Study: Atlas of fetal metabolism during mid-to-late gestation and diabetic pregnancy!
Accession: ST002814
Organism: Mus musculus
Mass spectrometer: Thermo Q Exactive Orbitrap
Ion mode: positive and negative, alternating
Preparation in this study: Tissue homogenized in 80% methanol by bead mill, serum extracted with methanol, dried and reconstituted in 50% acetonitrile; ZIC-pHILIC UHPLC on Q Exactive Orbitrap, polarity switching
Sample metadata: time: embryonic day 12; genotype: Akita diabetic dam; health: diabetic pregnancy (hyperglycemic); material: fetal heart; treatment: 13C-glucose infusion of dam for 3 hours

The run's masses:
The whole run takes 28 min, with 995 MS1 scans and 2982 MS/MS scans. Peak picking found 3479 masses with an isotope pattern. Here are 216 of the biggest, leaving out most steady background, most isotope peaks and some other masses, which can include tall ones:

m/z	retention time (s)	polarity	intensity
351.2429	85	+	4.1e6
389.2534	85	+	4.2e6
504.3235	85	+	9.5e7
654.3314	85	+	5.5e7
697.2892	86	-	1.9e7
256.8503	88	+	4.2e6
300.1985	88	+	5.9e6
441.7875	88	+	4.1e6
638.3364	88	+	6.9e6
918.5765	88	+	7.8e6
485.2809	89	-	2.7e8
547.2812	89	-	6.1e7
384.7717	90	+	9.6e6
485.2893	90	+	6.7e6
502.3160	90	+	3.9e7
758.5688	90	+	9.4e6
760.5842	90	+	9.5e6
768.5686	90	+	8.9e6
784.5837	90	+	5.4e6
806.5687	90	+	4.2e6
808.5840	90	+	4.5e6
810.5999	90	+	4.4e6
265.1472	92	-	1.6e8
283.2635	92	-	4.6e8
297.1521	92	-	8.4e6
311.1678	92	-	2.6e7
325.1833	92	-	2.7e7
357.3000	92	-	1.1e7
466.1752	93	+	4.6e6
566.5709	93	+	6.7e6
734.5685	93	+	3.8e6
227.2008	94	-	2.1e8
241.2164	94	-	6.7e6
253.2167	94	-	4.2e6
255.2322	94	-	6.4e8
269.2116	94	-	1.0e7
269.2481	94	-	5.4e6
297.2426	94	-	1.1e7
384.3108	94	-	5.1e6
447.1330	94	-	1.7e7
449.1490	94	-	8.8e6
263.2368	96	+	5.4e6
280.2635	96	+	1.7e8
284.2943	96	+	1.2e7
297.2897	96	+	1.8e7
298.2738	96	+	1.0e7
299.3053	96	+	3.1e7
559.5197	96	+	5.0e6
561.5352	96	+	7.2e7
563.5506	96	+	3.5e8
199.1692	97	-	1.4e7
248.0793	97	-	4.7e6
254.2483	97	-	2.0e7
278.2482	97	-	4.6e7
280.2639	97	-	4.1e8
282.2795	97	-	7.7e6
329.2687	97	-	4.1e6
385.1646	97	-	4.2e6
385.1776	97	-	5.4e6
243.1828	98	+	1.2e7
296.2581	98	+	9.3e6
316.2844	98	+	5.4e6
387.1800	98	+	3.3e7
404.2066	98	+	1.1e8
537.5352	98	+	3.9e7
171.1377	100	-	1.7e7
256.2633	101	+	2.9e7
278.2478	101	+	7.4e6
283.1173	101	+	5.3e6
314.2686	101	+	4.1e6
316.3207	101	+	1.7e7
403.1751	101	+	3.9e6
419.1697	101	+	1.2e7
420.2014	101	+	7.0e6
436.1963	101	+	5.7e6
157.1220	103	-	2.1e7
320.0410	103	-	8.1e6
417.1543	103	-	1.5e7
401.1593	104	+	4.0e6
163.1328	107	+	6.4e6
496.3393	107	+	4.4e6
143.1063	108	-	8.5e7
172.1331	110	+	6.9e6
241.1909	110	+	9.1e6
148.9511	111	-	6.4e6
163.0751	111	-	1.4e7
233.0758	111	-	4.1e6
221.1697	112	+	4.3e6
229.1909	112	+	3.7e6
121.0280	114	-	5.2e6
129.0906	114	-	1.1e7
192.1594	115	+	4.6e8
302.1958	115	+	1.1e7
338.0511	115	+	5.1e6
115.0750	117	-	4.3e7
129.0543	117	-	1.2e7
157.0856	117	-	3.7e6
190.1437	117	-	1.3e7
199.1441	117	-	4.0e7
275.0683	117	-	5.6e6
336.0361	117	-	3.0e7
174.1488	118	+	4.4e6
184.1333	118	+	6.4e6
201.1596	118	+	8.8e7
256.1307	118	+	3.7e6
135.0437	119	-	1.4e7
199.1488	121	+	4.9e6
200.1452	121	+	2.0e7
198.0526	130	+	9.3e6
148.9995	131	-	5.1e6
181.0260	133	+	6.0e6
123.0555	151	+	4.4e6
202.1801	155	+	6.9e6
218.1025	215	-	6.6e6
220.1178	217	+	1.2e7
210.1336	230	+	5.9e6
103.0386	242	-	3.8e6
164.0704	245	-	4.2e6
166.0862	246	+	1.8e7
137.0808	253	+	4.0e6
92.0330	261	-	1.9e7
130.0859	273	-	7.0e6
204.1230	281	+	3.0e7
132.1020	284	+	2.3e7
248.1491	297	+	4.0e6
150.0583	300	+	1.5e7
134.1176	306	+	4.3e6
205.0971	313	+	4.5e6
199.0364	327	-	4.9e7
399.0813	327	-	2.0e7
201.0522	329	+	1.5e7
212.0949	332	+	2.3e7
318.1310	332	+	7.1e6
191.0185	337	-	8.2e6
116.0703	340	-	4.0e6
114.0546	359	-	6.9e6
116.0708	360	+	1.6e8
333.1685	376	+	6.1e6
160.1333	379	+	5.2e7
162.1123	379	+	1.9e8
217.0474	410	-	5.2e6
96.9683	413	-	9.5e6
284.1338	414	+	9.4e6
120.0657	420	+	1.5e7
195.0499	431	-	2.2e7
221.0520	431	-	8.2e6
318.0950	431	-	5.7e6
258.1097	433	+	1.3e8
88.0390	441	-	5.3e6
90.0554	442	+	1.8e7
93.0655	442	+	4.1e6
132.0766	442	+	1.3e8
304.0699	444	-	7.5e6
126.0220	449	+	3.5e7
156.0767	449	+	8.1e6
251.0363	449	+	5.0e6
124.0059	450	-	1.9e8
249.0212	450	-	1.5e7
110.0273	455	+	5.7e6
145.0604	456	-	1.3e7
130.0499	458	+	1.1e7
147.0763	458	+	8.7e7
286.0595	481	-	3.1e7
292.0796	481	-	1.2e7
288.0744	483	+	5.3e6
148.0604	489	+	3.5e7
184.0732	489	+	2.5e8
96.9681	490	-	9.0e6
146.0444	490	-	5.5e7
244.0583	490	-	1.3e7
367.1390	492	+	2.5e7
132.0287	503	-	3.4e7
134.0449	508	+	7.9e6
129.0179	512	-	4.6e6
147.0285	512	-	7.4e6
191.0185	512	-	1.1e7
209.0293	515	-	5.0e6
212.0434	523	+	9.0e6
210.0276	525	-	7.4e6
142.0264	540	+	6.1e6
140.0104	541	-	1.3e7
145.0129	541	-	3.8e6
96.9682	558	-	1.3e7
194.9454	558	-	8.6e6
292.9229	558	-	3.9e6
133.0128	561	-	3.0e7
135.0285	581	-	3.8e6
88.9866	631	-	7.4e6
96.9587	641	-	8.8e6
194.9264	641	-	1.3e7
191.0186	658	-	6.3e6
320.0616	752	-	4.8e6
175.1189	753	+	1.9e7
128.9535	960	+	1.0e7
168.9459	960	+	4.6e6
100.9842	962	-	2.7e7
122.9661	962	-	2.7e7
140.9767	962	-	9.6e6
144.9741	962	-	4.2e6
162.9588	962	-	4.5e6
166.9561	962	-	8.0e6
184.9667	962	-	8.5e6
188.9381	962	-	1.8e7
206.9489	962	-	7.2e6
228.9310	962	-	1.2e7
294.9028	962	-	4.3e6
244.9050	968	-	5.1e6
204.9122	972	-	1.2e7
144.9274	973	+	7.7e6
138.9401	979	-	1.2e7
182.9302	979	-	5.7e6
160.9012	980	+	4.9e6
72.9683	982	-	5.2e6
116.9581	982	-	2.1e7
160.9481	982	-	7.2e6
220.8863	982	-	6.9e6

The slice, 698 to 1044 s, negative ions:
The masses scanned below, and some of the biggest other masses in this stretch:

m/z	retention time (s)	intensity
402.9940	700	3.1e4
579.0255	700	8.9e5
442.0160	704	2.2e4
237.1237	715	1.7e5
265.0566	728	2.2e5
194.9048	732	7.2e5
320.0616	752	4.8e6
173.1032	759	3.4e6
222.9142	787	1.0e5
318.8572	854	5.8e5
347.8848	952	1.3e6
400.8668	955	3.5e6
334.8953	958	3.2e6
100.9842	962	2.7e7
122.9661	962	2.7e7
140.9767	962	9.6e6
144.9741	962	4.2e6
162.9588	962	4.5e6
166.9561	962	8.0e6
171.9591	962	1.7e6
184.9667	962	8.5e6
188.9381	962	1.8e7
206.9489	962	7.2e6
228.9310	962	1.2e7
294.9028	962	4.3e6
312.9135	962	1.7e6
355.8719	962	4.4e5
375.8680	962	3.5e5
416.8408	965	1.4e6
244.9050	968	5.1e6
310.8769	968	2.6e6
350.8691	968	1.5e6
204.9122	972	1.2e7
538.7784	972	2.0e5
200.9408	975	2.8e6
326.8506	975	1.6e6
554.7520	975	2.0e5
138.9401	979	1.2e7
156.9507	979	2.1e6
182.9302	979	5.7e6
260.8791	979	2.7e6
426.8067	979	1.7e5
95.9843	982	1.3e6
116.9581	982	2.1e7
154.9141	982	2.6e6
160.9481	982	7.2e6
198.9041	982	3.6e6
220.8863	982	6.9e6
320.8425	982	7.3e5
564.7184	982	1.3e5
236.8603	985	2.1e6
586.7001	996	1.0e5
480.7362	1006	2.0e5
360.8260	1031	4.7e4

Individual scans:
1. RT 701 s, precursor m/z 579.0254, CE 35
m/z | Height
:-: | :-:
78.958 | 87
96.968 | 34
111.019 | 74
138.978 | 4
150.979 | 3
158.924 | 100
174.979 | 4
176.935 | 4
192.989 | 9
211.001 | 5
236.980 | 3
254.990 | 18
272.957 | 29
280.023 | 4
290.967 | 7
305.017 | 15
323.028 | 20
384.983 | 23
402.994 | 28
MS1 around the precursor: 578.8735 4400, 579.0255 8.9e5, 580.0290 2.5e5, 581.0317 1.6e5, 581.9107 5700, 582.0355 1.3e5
Likely Uridine 5'-diphosphoglucuronic acid, O=C(O)C1OC(OP(=O)(O)OP(=O)(O)OCC2OC(n3ccc(=O)[nH]c3=O)C(O)C2O)C(O)C(O)C1O or a close isomer (C15H22N2O18P2, [M-H]-).

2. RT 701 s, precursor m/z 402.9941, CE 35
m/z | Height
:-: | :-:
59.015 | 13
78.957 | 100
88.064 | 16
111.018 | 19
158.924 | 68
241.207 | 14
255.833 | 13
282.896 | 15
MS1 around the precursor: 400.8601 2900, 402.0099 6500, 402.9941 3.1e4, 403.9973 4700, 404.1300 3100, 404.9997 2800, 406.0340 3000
Elutes with scan 1, whose fragments include this mass, so it may be a piece formed before the scan. Without that clue: The ion is C9H13N2O12P2-. Some main peaks are unassigned, so the spectrum may be mixed.

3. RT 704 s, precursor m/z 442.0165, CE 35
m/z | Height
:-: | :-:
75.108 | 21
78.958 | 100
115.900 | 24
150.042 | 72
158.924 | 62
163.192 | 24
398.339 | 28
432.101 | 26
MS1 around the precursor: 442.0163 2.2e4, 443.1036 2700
The ion is C10H14N5O11P2-. This scan alone may not settle the call. Some main peaks are unassigned, so the spectrum may be mixed.

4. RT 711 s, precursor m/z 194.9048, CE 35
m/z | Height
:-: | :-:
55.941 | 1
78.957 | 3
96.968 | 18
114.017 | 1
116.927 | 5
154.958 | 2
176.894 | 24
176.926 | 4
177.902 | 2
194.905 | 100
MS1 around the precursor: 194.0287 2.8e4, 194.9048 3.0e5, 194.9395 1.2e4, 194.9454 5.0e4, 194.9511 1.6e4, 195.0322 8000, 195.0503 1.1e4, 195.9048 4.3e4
Reads as inorganic or metal-containing ion.

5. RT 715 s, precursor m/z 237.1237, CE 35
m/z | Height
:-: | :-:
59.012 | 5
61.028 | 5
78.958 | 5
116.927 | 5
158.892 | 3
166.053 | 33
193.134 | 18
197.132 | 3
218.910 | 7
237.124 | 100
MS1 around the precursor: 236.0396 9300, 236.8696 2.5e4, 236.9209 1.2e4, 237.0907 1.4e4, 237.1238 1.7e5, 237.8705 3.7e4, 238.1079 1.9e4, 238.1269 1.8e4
Tentative composition C12H17N2O3-. This scan alone may not settle the call.

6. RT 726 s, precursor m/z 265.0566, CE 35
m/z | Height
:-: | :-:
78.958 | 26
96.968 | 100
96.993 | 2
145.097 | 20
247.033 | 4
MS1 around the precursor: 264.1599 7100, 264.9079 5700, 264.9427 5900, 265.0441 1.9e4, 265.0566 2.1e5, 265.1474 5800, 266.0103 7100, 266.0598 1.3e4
Reads as inorganic or metal-containing ion.

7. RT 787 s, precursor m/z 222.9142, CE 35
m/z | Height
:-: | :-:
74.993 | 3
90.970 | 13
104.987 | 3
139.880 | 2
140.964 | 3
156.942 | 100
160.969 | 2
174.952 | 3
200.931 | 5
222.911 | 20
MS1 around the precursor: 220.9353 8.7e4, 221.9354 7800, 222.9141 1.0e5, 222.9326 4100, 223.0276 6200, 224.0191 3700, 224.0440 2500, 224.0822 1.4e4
Reads as inorganic or metal-containing ion.

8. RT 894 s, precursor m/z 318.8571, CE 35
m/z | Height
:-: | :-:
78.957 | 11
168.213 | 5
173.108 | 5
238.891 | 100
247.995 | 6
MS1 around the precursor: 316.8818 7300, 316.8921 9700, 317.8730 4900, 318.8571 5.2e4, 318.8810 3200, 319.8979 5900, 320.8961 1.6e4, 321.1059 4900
Reads as inorganic or metal-containing ion.

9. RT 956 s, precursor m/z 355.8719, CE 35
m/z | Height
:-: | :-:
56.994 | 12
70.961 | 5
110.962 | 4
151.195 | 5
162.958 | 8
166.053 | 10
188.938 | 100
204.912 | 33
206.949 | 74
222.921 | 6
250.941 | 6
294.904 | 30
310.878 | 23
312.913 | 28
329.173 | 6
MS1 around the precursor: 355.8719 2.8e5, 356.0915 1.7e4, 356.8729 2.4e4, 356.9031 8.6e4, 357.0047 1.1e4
Reads as inorganic or metal-containing ion.

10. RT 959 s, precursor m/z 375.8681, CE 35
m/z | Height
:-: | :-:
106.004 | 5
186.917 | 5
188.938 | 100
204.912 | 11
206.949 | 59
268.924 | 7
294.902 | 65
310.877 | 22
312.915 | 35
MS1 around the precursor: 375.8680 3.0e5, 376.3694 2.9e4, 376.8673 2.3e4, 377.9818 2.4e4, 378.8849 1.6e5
Reads as inorganic or metal-containing ion.

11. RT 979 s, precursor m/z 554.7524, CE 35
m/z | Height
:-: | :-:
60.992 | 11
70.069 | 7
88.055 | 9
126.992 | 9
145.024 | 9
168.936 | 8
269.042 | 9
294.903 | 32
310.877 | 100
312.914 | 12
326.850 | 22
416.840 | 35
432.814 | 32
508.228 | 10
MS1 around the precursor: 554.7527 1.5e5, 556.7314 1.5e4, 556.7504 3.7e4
Reads as inorganic or metal-containing ion.

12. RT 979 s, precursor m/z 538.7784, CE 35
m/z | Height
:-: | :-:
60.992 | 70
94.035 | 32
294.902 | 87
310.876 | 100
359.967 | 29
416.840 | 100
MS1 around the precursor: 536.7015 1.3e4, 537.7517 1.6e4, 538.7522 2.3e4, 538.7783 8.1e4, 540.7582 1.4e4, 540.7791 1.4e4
Reads as inorganic or metal-containing ion.

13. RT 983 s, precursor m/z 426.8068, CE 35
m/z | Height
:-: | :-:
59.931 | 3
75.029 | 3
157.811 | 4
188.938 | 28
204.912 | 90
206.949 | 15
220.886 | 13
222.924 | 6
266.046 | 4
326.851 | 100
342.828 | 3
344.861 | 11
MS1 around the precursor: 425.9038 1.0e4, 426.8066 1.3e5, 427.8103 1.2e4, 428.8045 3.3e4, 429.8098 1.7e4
Reads as inorganic or metal-containing ion.

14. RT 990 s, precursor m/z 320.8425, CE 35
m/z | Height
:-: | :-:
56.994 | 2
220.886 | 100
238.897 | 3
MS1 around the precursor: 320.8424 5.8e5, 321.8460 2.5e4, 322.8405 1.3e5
Reads as inorganic or metal-containing ion.

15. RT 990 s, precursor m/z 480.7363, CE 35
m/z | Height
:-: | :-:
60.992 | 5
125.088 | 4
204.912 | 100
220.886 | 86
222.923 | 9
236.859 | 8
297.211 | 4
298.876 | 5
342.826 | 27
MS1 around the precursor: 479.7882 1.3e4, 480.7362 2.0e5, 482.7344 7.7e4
Reads as inorganic or metal-containing ion.

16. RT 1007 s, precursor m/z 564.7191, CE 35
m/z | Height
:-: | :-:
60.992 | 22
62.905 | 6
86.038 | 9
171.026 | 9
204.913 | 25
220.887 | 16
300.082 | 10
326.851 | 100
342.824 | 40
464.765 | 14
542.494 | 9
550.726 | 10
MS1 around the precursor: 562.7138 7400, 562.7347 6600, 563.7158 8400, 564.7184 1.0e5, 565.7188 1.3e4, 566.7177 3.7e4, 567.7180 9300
Reads as inorganic or metal-containing ion.

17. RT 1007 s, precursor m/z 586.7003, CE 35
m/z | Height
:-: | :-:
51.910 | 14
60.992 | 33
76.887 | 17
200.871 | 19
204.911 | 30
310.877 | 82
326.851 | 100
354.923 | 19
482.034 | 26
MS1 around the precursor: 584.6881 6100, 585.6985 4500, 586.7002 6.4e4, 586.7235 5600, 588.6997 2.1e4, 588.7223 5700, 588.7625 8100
Reads as inorganic or metal-containing ion.

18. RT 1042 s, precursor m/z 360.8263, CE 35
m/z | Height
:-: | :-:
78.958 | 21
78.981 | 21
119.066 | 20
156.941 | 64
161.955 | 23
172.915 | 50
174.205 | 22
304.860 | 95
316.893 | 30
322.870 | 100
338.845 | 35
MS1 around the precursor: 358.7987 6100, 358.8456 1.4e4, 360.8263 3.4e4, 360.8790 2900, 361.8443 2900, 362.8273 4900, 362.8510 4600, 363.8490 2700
Reads as inorganic or metal-containing ion.

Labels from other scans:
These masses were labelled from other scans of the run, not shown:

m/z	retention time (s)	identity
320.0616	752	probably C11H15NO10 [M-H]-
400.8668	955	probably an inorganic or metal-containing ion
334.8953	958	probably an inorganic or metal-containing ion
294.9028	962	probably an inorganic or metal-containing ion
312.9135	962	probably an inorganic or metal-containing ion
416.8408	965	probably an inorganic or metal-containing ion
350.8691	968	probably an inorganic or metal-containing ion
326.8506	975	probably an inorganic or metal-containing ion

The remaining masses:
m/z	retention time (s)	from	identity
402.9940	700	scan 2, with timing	C9H13N2O12P2-, probably an in-source fragment of the molecule that gives 579.0255 (likely Uridine 5'-diphosphoglucuronic acid or an isomer)
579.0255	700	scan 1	likely Uridine 5'-diphosphoglucuronic acid or an isomer, C15H22N2O18P2 [M-H]-
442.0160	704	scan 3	probably C10H14N5O11P2- (the spectrum may be mixed)
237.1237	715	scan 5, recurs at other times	tentatively C12H17N2O3- (perhaps background, or a peak's tail)
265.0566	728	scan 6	probably an inorganic or metal-containing ion
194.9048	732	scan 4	probably an inorganic or metal-containing ion
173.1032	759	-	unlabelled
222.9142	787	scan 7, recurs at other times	probably an inorganic or metal-containing ion (perhaps background, or a peak's tail)
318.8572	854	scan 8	probably an inorganic or metal-containing ion
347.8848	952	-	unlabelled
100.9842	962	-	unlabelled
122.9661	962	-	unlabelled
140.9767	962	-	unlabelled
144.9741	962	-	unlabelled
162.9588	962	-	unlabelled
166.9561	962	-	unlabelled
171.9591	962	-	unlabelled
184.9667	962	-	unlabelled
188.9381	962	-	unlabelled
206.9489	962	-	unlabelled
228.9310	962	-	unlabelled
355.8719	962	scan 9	probably an inorganic or metal-containing ion
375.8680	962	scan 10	probably an inorganic or metal-containing ion
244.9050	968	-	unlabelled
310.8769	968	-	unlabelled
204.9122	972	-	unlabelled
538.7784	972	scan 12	probably an inorganic or metal-containing ion
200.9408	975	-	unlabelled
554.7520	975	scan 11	probably an inorganic or metal-containing ion
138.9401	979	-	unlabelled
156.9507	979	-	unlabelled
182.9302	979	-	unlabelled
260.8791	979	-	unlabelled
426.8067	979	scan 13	probably an inorganic or metal-containing ion
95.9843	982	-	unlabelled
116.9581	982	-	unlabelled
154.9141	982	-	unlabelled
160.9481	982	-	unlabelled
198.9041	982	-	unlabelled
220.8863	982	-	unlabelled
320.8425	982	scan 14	probably an inorganic or metal-containing ion
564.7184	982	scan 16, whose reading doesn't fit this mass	unlabelled
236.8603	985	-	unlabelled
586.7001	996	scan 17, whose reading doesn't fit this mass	unlabelled
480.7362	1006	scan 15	probably an inorganic or metal-containing ion
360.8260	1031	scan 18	probably an inorganic or metal-containing ion

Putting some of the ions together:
- At 700 s, 2 masses probably come from one molecule, likely Uridine 5'-diphosphoglucuronic acid or an isomer (C15H22N2O18P2): 579.0255 [M-H]- and 402.9940 fragment.